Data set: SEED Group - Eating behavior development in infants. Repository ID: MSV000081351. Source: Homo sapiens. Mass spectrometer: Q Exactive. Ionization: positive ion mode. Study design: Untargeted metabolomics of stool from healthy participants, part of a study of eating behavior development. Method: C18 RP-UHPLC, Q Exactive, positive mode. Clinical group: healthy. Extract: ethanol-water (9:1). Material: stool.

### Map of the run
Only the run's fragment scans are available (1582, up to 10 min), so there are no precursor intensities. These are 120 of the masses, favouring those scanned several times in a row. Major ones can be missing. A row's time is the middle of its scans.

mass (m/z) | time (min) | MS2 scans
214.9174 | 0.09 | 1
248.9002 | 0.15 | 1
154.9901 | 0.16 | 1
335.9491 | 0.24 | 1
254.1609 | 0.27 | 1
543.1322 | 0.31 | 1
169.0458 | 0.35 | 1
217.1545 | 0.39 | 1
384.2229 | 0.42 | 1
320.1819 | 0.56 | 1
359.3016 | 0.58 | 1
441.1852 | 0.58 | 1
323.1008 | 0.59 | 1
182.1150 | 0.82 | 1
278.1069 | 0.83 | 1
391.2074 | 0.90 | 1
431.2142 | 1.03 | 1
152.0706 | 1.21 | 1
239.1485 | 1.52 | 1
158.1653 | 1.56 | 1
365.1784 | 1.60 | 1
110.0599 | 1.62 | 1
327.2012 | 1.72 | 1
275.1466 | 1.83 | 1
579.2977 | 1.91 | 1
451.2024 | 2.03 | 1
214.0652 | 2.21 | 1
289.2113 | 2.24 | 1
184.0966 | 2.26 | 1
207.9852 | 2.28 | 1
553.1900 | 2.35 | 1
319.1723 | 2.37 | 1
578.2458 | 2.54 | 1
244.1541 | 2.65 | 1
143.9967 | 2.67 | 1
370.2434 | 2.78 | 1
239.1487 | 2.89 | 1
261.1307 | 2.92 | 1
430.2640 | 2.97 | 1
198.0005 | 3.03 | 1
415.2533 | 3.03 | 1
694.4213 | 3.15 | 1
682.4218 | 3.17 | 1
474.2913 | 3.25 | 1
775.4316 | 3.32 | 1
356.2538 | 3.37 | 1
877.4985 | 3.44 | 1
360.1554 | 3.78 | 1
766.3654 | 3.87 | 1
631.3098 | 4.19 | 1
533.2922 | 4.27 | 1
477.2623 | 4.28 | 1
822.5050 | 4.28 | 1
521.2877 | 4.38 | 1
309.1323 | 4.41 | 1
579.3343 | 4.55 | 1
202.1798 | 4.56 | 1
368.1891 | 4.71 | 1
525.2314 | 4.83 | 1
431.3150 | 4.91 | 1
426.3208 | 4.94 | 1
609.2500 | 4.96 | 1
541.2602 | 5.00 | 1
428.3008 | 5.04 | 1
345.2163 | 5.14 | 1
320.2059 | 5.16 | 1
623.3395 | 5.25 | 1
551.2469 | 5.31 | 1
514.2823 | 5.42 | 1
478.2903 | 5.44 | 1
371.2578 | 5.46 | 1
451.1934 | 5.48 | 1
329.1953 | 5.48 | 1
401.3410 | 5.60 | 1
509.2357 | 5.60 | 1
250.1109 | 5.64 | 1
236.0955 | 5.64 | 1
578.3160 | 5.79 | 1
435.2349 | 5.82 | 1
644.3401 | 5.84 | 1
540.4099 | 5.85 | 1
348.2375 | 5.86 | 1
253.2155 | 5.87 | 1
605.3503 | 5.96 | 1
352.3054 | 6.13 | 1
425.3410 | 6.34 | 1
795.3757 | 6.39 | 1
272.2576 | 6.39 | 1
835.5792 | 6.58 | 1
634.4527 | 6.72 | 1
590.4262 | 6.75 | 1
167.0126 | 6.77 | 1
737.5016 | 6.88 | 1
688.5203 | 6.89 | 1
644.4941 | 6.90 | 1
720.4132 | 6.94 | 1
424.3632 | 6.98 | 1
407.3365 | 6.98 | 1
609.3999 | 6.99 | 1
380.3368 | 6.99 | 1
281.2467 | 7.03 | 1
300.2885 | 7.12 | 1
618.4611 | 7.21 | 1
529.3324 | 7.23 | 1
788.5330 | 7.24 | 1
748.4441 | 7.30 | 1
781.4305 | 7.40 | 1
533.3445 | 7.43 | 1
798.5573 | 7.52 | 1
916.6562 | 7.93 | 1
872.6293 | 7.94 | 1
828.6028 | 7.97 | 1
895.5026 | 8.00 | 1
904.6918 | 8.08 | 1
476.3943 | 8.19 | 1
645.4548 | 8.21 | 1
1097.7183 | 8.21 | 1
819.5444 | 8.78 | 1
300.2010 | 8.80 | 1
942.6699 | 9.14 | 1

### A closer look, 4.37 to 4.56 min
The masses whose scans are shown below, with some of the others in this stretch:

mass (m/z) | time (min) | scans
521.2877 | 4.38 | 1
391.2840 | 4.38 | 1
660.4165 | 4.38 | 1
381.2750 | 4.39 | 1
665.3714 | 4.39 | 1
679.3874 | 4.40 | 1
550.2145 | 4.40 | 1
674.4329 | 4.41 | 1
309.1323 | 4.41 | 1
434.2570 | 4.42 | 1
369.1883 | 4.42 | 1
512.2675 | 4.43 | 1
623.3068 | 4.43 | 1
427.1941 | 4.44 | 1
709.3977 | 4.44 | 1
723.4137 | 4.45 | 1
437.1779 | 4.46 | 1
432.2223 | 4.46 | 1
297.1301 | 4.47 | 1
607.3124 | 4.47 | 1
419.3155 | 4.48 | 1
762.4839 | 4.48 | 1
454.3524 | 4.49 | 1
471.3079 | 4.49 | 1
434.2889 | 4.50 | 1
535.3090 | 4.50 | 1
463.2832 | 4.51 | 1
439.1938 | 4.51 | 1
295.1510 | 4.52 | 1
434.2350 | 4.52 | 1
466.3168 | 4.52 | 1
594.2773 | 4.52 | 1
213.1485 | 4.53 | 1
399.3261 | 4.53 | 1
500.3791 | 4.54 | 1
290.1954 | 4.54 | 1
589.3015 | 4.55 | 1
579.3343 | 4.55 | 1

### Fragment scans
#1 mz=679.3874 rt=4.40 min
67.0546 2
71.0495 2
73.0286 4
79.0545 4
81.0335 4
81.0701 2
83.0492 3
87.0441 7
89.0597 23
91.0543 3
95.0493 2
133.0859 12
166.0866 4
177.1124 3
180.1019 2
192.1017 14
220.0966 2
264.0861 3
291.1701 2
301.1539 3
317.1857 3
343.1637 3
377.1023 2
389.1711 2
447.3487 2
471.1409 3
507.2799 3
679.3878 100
C31H60NaO14+; most likely C31H60O14 as [M+Na]+. No structure assigned. Another ion of the same compound would help confirm this. Estimated probability 0.71.
Assigned peaks: 67.0546 = C5H7+; 71.0495 = C4H7O+; 73.0286 = C3H5O2+; 79.0545 = C6H7+; 81.0335 = C5H5O+; 81.0701 = C6H9+; 83.0492 = C5H7O+; 87.0441 = C4H7O2+; 89.0597 = C4H9O2+; 91.0543 = C7H7+; 95.0493 = C6H7O+; 177.1124 = C8H17O4+; 447.3487 = C28H47O4+; 679.3878 = precursor

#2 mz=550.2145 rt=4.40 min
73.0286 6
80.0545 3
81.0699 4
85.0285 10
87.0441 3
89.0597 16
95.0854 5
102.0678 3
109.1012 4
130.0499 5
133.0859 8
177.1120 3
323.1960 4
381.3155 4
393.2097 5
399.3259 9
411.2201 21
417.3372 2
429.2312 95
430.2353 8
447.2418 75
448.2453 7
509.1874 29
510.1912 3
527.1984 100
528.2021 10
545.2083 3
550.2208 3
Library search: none. No confident formula. Low-mass fragments fit 89.0597 C4H9O2+, 85.0285 C4H5O2+, 73.0286 C3H5O2+.

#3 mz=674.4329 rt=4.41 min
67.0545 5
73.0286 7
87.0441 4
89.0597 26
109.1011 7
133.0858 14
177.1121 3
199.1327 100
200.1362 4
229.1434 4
Elutes with scan 1, and together they fit one molecule, C31H60O14, as [M+Na]+ there and [M+NH4]+ here. So this ion is probably C31H64NO14+.
Assigned peaks: 67.0545 = C5H7+; 73.0286 = C3H5O2+; 89.0597 = C4H9O2+; 109.1011 = C8H13+; 199.1327 = C11H19O3+; 229.1434 = C12H21O4+

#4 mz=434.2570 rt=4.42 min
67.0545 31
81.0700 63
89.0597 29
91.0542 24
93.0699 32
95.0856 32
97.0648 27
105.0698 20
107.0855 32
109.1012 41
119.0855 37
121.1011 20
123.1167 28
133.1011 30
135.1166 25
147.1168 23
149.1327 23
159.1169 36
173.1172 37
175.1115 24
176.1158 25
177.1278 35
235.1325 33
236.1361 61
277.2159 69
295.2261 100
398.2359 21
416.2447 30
C21H40NO6S+; most likely C21H39NO6S as [M+H]+. No structure assigned. Estimated probability 0.75.
Assigned peaks: 67.0545 = C5H7+; 81.0700 = C6H9+; 91.0542 = C7H7+; 93.0699 = C7H9+; 95.0856 = C7H11+; 97.0648 = C6H9O+; 105.0698 = C8H9+; 107.0855 = C8H11+; 109.1012 = C8H13+; 119.0855 = C9H11+; 121.1011 = C9H13+; 123.1167 = C9H15+; 135.1166 = C10H15+; 147.1168 = C11H15+; 149.1327 = C11H17+; 159.1169 = C12H15+; 173.1172 = C9H17O3+; 175.1115 = C12H15O+; 177.1278 = C12H17O+; 235.1325 = C14H19O3+; 277.2159 = C18H29O2+; 295.2261 = C18H31O3+; 398.2359 = C21H36NO4S+ (loss of 2 H2O); 416.2447 = C21H38NO5S+ (loss of H2O)

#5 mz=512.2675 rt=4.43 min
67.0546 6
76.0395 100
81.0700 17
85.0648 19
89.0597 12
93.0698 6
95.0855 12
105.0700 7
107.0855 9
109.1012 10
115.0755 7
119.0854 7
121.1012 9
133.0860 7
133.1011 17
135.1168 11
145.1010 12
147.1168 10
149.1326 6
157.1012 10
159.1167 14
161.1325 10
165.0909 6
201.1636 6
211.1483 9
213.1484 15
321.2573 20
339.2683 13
C26H42NO7S+; most likely C26H41NO7S as [M+H]+. No structure assigned. Estimated probability 0.71. Class: Steroids and steroid derivatives.
Structure candidates, most likely first: CC(CCC(=O)NCC(=O)O)C1CCC2C3CC=C4CC(OS(=O)(=O)O)CCC4(C)C3CCC12C as [M+H]+, p=0.27; CC(CCC(=O)NCC(=O)O)C1CCC2C3C(O)CC4CC(OS(=O)(=O)O)CCC4(C)C3CCC12C as [M+H-H2O]+, p=0.05; none of these, p=0.68
Assigned peaks: 67.0546 = C5H7+; 76.0395 = C2H6NO2+; 81.0700 = C6H9+; 85.0648 = C5H9O+; 93.0698 = C7H9+; 95.0855 = C7H11+; 105.0700 = C8H9+; 107.0855 = C8H11+; 109.1012 = C8H13+; 115.0755 = C6H11O2+; 119.0854 = C9H11+; 121.1012 = C9H13+; 135.1168 = C10H15+; 145.1010 = C11H13+; 147.1168 = C11H15+; 149.1326 = C11H17+; 157.1012 = C12H13+; 159.1167 = C12H15+; 161.1325 = C12H17+; 165.0909 = C10H13O2+; 201.1636 = C15H21+; 211.1483 = C16H19+; 213.1484 = C12H21O3+; 321.2573 = C24H33+; 339.2683 = C24H35O+

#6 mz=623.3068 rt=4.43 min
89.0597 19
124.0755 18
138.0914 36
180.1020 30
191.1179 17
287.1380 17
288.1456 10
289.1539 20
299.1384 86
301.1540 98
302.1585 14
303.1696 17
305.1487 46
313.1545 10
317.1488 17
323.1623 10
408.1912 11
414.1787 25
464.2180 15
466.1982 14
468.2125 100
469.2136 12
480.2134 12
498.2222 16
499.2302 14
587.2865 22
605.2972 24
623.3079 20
C33H43N4O8+; most likely C33H42N4O8 as [M+H]+. No structure assigned. Estimated probability 0.94. Class: Tetrapyrroles and derivatives.
Assigned peaks: 124.0755 = C7H10NO+; 138.0914 = C8H12NO+; 180.1020 = C10H14NO2+; 191.1179 = C11H15N2O+; 287.1380 = C16H19N2O3+; 288.1456 = C13H22NO6+; 289.1539 = C16H21N2O3+; 299.1384 = C17H19N2O3+; 301.1540 = C17H21N2O3+; 303.1696 = C17H23N2O3+; 305.1487 = C16H21N2O4+; 313.1545 = C18H21N2O3+; 317.1488 = C17H21N2O4+; 408.1912 = C23H26N3O4+; 464.2180 = C26H30N3O5+; 466.1982 = C25H28N3O6+; 468.2125 = C25H30N3O6+; 480.2134 = C26H30N3O6+; 498.2222 = C26H32N3O7+; 499.2302 = C28H35O8+; 587.2865 = C33H39N4O6+ (loss of 2 H2O); 605.2972 = C33H41N4O7+ (loss of H2O); 623.3079 = precursor

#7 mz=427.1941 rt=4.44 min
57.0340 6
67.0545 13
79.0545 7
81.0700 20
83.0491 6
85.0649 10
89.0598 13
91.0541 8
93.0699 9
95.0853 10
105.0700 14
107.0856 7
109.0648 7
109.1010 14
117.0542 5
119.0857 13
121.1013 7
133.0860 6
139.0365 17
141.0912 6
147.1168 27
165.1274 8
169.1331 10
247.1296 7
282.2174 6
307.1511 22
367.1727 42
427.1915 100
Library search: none. No confident formula. Neutral losses: C2H4O2 to 367.1727, C6H12O6 to 247.1296. Low-mass fragments fit 147.1168 C11H15+, 141.0912 C8H13O2+, 121.1013 C9H13+, 119.0857 C9H11+, 117.0542 C5H9O3+, 109.1010 C8H13+, 107.0856 C8H11+, 105.0700 C8H9+, 95.0853 C7H11+, 93.0699 C7H9+, 91.0541 C7H7+, 89.0598 C4H9O2+, 85.0649 C5H9O+, 81.0700 C6H9+, 79.0545 C6H7+, 67.0545 C5H7+, 57.0340 C3H5O+.

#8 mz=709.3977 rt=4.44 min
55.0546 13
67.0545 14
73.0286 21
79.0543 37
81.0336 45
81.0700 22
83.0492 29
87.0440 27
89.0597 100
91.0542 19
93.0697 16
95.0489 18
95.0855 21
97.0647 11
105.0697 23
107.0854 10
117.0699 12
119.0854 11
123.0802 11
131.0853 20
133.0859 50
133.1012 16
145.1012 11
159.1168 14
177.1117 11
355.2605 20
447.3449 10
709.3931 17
C32H62NaO15+; most likely C32H62O15 as [M+Na]+. No structure assigned. Estimated probability 0.75.
Structure candidates for C32H62O15 [M+Na]+, most likely first: CCCCCCCC(=O)OCCOCCOCCOCCOCCOCCOCCOCCOCCOCCOCCOCC(=O)O, p=0.20; CCCCC(CC)C(=O)OCCOCCOCCOCCOCCOCCOCCOCCOCCOCCOCCOCC(=O)O, p=0.15; none of these, p=0.65
Assigned peaks: 55.0546 = C4H7+; 67.0545 = C5H7+; 73.0286 = C3H5O2+; 79.0543 = C6H7+; 81.0336 = C5H5O+; 81.0700 = C6H9+; 83.0492 = C5H7O+; 87.0440 = C4H7O2+; 89.0597 = C4H9O2+; 91.0542 = C7H7+; 93.0697 = C7H9+; 95.0489 = C6H7O+; 95.0855 = C7H11+; 97.0647 = C6H9O+; 105.0697 = C8H9+; 107.0854 = C8H11+; 117.0699 = C9H9+; 119.0854 = C9H11+; 123.0802 = C8H11O+; 131.0853 = C10H11+; 145.1012 = C11H13+; 159.1168 = C12H15+; 177.1117 = C8H17O4+; 447.3449 = C26H48NaO4+; 709.3931 = precursor

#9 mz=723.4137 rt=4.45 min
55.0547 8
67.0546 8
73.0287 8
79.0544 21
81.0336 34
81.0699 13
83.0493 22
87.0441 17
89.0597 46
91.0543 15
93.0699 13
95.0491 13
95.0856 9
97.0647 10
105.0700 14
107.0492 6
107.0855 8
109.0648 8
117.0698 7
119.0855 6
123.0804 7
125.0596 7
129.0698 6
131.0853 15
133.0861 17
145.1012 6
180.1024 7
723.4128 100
Ion formula probably C33H64NaO15+. Another ion of the same compound would help confirm this. Estimated probability 0.77.
Assigned peaks: 55.0547 = C4H7+; 67.0546 = C5H7+; 73.0287 = C3H5O2+; 79.0544 = C6H7+; 81.0336 = C5H5O+; 81.0699 = C6H9+; 83.0493 = C5H7O+; 87.0441 = C4H7O2+; 89.0597 = C4H9O2+; 91.0543 = C7H7+; 93.0699 = C7H9+; 95.0491 = C6H7O+; 95.0856 = C7H11+; 97.0647 = C6H9O+; 105.0700 = C8H9+; 107.0492 = C7H7O+; 107.0855 = C8H11+; 109.0648 = C7H9O+; 117.0698 = C9H9+; 119.0855 = C9H11+; 123.0804 = C8H11O+; 125.0596 = C7H9O2+; 129.0698 = C10H9+; 131.0853 = C10H11+; 145.1012 = C11H13+; 723.4128 = precursor

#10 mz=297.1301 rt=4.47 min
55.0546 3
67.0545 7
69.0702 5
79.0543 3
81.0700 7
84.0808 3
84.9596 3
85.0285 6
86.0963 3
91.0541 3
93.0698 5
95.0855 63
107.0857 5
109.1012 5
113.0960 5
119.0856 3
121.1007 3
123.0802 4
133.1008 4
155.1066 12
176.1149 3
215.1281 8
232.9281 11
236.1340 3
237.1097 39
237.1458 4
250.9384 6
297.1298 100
C13H22NaO6+; most likely C13H22O6 as [M+Na]+. No structure assigned. Estimated probability 0.83.
Structure candidates for C13H22O6 [M+Na]+, most likely first: (3,5-diacetyloxy-2,4-dimethylpentyl) acetate, CC(=O)OCC(C)C(OC(C)=O)C(C)COC(C)=O, p=0.05; 2,2-bis(acetyloxymethyl)pentyl acetate, CCCC(COC(C)=O)(COC(C)=O)COC(C)=O, p=0.05; 4,7-diacetyloxyheptyl acetate, CC(=O)OCCCC(CCCOC(C)=O)OC(C)=O, p=0.04; none of these, p=0.86
Assigned peaks: 55.0546 = C4H7+; 67.0545 = C5H7+; 69.0702 = C5H9+; 79.0543 = C6H7+; 81.0700 = C6H9+; 85.0285 = C4H5O2+; 91.0541 = C7H7+; 93.0698 = C7H9+; 95.0855 = C7H11+; 107.0857 = C8H11+; 109.1012 = C8H13+; 113.0960 = C7H13O+; 119.0856 = C9H11+; 121.1007 = C9H13+; 123.0802 = C8H11O+; 155.1066 = C9H15O2+; 215.1281 = C11H19O4+ (loss of C2H3NaO2); 237.1097 = C11H18NaO4+ (loss of C2H4O2); 297.1298 = precursor

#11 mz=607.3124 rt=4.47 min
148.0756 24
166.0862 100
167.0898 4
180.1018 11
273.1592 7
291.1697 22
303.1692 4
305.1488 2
Ion formula C33H43N4O7+; adduct and structure open. Estimated probability 0.97. Class: Tetrapyrroles and derivatives.
Assigned peaks: 148.0756 = C9H10NO+; 166.0862 = C9H12NO2+; 180.1018 = C10H14NO2+; 273.1592 = C16H21N2O2+; 291.1697 = C16H23N2O3+

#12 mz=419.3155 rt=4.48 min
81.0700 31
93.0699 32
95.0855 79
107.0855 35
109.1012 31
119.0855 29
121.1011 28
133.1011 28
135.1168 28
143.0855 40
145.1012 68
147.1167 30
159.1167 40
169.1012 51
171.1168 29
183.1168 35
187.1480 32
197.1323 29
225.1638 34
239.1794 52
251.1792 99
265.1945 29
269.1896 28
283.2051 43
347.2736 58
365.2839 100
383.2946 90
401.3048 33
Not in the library, but it fragments like 3a,7k-chenodeoxy-cholic-acid (CC(CCC(=O)O)C1CCC2C3C(=O)CC4CC(O)CCC4(C)C3CCC12C) offset by +28.0313 = +C2H4. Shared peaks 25, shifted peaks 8. Ion C26H43O4+, neutral C26H42O4. The formula is firmer than the structure.
Assigned peaks: 81.0700 = C6H9+; 93.0699 = C7H9+; 95.0855 = C7H11+; 107.0855 = C8H11+; 109.1012 = C8H13+; 119.0855 = C9H11+; 121.1011 = C9H13+; 135.1168 = C10H15+; 143.0855 = C11H11+; 145.1012 = C11H13+; 147.1167 = C11H15+; 159.1167 = C12H15+; 171.1168 = C13H15+; 187.1480 = C14H19+; 225.1638 = C17H21+; 347.2736 = C26H35+; 365.2839 = C26H37O+ (loss of 3 H2O); 383.2946 = C26H39O2+ (loss of 2 H2O); 401.3048 = C26H41O3+ (loss of H2O)

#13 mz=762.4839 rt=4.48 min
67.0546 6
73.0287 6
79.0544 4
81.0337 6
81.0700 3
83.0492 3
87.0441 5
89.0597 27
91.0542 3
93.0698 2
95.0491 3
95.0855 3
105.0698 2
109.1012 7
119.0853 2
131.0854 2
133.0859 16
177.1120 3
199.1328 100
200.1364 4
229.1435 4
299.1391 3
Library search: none. No confident formula. Low-mass fragments fit 109.1012 C8H13+, 89.0597 C4H9O2+, 87.0441 C4H7O2+, 81.0337 C5H5O+, 73.0287 C3H5O2+, 67.0546 C5H7+.

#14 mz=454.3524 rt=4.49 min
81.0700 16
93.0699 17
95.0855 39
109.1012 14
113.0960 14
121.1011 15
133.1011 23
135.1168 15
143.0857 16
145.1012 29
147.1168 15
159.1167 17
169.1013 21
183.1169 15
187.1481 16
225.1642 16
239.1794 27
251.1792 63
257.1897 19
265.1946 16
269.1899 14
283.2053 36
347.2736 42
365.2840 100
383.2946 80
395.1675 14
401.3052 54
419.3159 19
C26H48NO5+; most likely C26H44O5 as [M+NH4]+. No structure assigned. Estimated probability 0.89. Class: Steroids and steroid derivatives.
Assigned peaks: 81.0700 = C6H9+; 93.0699 = C7H9+; 95.0855 = C7H11+; 109.1012 = C8H13+; 113.0960 = C7H13O+; 121.1011 = C9H13+; 135.1168 = C10H15+; 143.0857 = C11H11+; 145.1012 = C11H13+; 147.1168 = C11H15+; 159.1167 = C12H15+; 169.1013 = C13H13+; 183.1169 = C14H15+; 187.1481 = C14H19+; 225.1642 = C17H21+; 239.1794 = C18H23+; 365.2840 = C26H37O+; 383.2946 = C26H39O2+; 401.3052 = C26H41O3+ (loss of 2 H2O + NH3); 419.3159 = C26H43O4+ (loss of H2O + NH3)

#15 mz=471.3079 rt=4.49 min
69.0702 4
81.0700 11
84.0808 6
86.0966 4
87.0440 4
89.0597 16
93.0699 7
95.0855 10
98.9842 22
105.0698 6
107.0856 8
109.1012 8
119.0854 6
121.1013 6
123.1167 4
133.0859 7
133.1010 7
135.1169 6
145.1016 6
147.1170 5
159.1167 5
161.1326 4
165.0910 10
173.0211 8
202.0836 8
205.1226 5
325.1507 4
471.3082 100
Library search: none. No confident formula. Low-mass fragments fit 161.1326 C12H17+, 159.1167 C12H15+, 147.1170 C11H15+, 145.1016 C11H13+, 135.1169 C10H15+, 123.1167 C9H15+, 121.1013 C9H13+, 119.0854 C9H11+, 109.1012 C8H13+, 107.0856 C8H11+, 105.0698 C8H9+, 95.0855 C7H11+, 93.0699 C7H9+, 89.0597 C4H9O2+, 87.0440 C4H7O2+, 86.0966 C5H12N+, 84.0808 C5H10N+, 81.0700 C6H9+, 69.0702 C5H9+.

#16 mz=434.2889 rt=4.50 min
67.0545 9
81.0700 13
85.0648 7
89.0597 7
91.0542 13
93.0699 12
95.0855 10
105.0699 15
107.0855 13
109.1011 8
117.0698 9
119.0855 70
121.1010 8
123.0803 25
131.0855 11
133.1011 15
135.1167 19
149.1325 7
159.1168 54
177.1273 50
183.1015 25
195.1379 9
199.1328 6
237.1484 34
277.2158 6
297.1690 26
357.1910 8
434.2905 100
Ion formula C25H40NO5+; adduct and structure open. Estimated probability 0.99.
Assigned peaks: 67.0545 = C5H7+; 81.0700 = C6H9+; 85.0648 = C5H9O+; 91.0542 = C7H7+; 93.0699 = C7H9+; 95.0855 = C7H11+; 105.0699 = C8H9+; 107.0855 = C8H11+; 109.1011 = C8H13+; 117.0698 = C9H9+; 119.0855 = C9H11+; 121.1010 = C9H13+; 123.0803 = C8H11O+; 131.0855 = C10H11+; 135.1167 = C10H15+; 149.1325 = C11H17+; 159.1168 = C12H15+; 177.1273 = C12H17O+; 183.1015 = C10H15O3+; 195.1379 = C12H19O2+; 199.1328 = C11H19O3+; 237.1484 = C14H21O3+; 277.2158 = C18H29O2+; 297.1690 = C16H25O5+; 434.2905 = precursor

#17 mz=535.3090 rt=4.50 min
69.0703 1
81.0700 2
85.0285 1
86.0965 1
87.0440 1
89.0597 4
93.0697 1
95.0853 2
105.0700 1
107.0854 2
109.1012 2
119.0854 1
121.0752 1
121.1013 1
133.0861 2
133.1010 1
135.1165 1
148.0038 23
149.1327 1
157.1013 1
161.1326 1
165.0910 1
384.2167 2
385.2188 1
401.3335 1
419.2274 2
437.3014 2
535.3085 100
Ion formula probably C24H48NaO11+. Another ion of the same compound would help confirm this.

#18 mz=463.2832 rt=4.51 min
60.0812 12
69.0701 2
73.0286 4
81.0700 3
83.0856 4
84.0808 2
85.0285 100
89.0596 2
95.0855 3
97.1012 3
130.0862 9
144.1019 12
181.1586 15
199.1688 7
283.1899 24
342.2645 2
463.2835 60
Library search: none. Candidate ion formulas, none certain: C22H43N2O6S+, score 0.12. Low-mass fragments fit 85.0285 C4H5O2+, 60.0812 C3H10N+.

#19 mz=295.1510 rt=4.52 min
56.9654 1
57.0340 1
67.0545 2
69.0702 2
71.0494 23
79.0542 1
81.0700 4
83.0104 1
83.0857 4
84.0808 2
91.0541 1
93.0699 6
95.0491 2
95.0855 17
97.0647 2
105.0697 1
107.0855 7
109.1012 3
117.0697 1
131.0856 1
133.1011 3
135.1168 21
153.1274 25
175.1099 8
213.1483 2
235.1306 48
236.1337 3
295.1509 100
C14H24NaO5+; most likely C14H24O5 as [M+Na]+. No structure assigned. This scan alone may not settle the call. Estimated probability 0.83.
Assigned peaks: 67.0545 = C5H7+; 71.0494 = C4H7O+; 81.0700 = C6H9+; 83.0857 = C6H11+; 93.0699 = C7H9+; 95.0855 = C7H11+; 97.0647 = C6H9O+; 107.0855 = C8H11+; 109.1012 = C8H13+; 135.1168 = C10H15+; 153.1274 = C10H17O+; 175.1099 = C10H16NaO+; 213.1483 = C12H21O3+ (loss of C2H3NaO2); 235.1306 = C12H20NaO3+ (loss of C2H4O2); 295.1509 = precursor

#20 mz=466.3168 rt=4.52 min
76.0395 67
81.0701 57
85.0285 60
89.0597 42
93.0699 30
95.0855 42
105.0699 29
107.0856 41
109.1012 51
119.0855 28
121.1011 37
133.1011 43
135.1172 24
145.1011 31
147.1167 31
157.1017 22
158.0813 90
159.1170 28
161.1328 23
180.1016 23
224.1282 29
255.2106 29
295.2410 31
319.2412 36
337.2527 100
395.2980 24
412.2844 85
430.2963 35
Ion formula C26H44NO6+; adduct and structure open. Estimated probability 1.00. Class: Steroids and steroid derivatives.
Assigned peaks: 76.0395 = C2H6NO2+; 81.0701 = C6H9+; 85.0285 = C4H5O2+; 93.0699 = C7H9+; 95.0855 = C7H11+; 105.0699 = C8H9+; 107.0856 = C8H11+; 109.1012 = C8H13+; 119.0855 = C9H11+; 121.1011 = C9H13+; 135.1172 = C10H15+; 145.1011 = C11H13+; 147.1167 = C11H15+; 157.1017 = C12H13+; 158.0813 = C7H12NO3+; 159.1170 = C12H15+; 161.1328 = C12H17+; 180.1016 = C10H14NO2+; 224.1282 = C12H18NO3+; 255.2106 = C19H27+; 319.2412 = C24H31+; 337.2527 = C24H33O+; 412.2844 = C26H38NO3+ (loss of 3 H2O); 430.2963 = C26H40NO4+ (loss of 2 H2O)

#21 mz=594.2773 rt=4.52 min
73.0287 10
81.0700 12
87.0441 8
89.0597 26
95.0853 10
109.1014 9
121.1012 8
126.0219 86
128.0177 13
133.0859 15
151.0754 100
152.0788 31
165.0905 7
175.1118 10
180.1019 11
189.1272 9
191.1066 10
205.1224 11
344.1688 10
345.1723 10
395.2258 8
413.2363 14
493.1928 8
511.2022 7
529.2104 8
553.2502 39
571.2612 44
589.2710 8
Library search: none. No confident formula. Low-mass fragments fit 121.1012 C9H13+, 109.1014 C8H13+, 95.0853 C7H11+, 89.0597 C4H9O2+, 87.0441 C4H7O2+, 81.0700 C6H9+, 73.0287 C3H5O2+.

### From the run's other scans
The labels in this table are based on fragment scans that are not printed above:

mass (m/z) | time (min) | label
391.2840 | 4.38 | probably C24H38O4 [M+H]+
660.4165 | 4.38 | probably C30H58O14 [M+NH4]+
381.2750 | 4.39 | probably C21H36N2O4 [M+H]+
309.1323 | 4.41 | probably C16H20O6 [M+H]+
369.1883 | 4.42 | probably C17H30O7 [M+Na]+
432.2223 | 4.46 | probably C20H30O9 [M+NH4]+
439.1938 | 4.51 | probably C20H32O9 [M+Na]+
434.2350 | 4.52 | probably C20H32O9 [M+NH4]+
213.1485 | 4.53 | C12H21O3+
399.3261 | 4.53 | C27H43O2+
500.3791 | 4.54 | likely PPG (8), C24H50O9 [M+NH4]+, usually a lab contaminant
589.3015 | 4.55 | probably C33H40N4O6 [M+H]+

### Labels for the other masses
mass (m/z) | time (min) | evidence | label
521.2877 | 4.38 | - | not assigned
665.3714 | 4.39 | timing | probably [M+Na]+ of the molecule that gives 660.4165 (C30H58O14)
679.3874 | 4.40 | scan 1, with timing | probably [M+Na]+ of the molecule that gives 674.4329 (C31H60O14)
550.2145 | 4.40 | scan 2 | not assigned
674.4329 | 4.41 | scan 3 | probably C31H60O14 [M+NH4]+
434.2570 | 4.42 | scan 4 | probably C21H39NO6S [M+H]+
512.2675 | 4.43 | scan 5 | probably C26H41NO7S [M+H]+
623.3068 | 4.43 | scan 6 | probably C33H42N4O8 [M+H]+
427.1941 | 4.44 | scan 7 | not assigned
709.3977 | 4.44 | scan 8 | probably C32H62O15 [M+Na]+
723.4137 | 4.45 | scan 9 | tentatively C33H64NaO15+
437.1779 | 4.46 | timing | probably [M+Na]+ of the molecule that gives 432.2223 (C20H30O9)
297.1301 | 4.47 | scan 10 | probably C13H22O6 [M+Na]+
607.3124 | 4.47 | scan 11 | C33H43N4O7+
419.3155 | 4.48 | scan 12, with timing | probably [M+H-H2O]+ of the molecule that gives 454.3524 (C26H44O5)
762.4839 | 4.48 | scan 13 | not assigned
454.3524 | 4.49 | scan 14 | probably C26H44O5 [M+NH4]+
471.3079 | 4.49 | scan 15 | not assigned
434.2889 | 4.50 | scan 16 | C25H40NO5+
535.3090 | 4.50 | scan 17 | tentatively C24H48NaO11+
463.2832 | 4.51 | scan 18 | not assigned
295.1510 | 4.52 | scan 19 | probably C14H24O5 [M+Na]+
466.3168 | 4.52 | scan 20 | C26H44NO6+
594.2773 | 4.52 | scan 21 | not assigned
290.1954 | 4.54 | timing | probably [M+NH4]+ of the molecule that gives 295.1510 (C14H24O5)
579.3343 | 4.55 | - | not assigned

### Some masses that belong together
- At 4.38 min, 2 masses probably come from one molecule, C30H58O14: 660.4165 [M+NH4]+ and 665.3714 [M+Na]+.
- At 4.41 min, 2 masses probably come from one molecule, C31H60O14: 674.4329 [M+NH4]+ and 679.3874 [M+Na]+.
- At 4.46 min, 2 masses probably come from one molecule, C20H30O9: 432.2223 [M+NH4]+ and 437.1779 [M+Na]+.
- At 4.49 min, 2 masses probably come from one molecule, C26H44O5: 454.3524 [M+NH4]+ and 419.3155 [M+H-H2O]+.
- At 4.52 min, 2 masses probably come from one molecule, C14H24O5: 295.1510 [M+Na]+ and 290.1954 [M+NH4]+.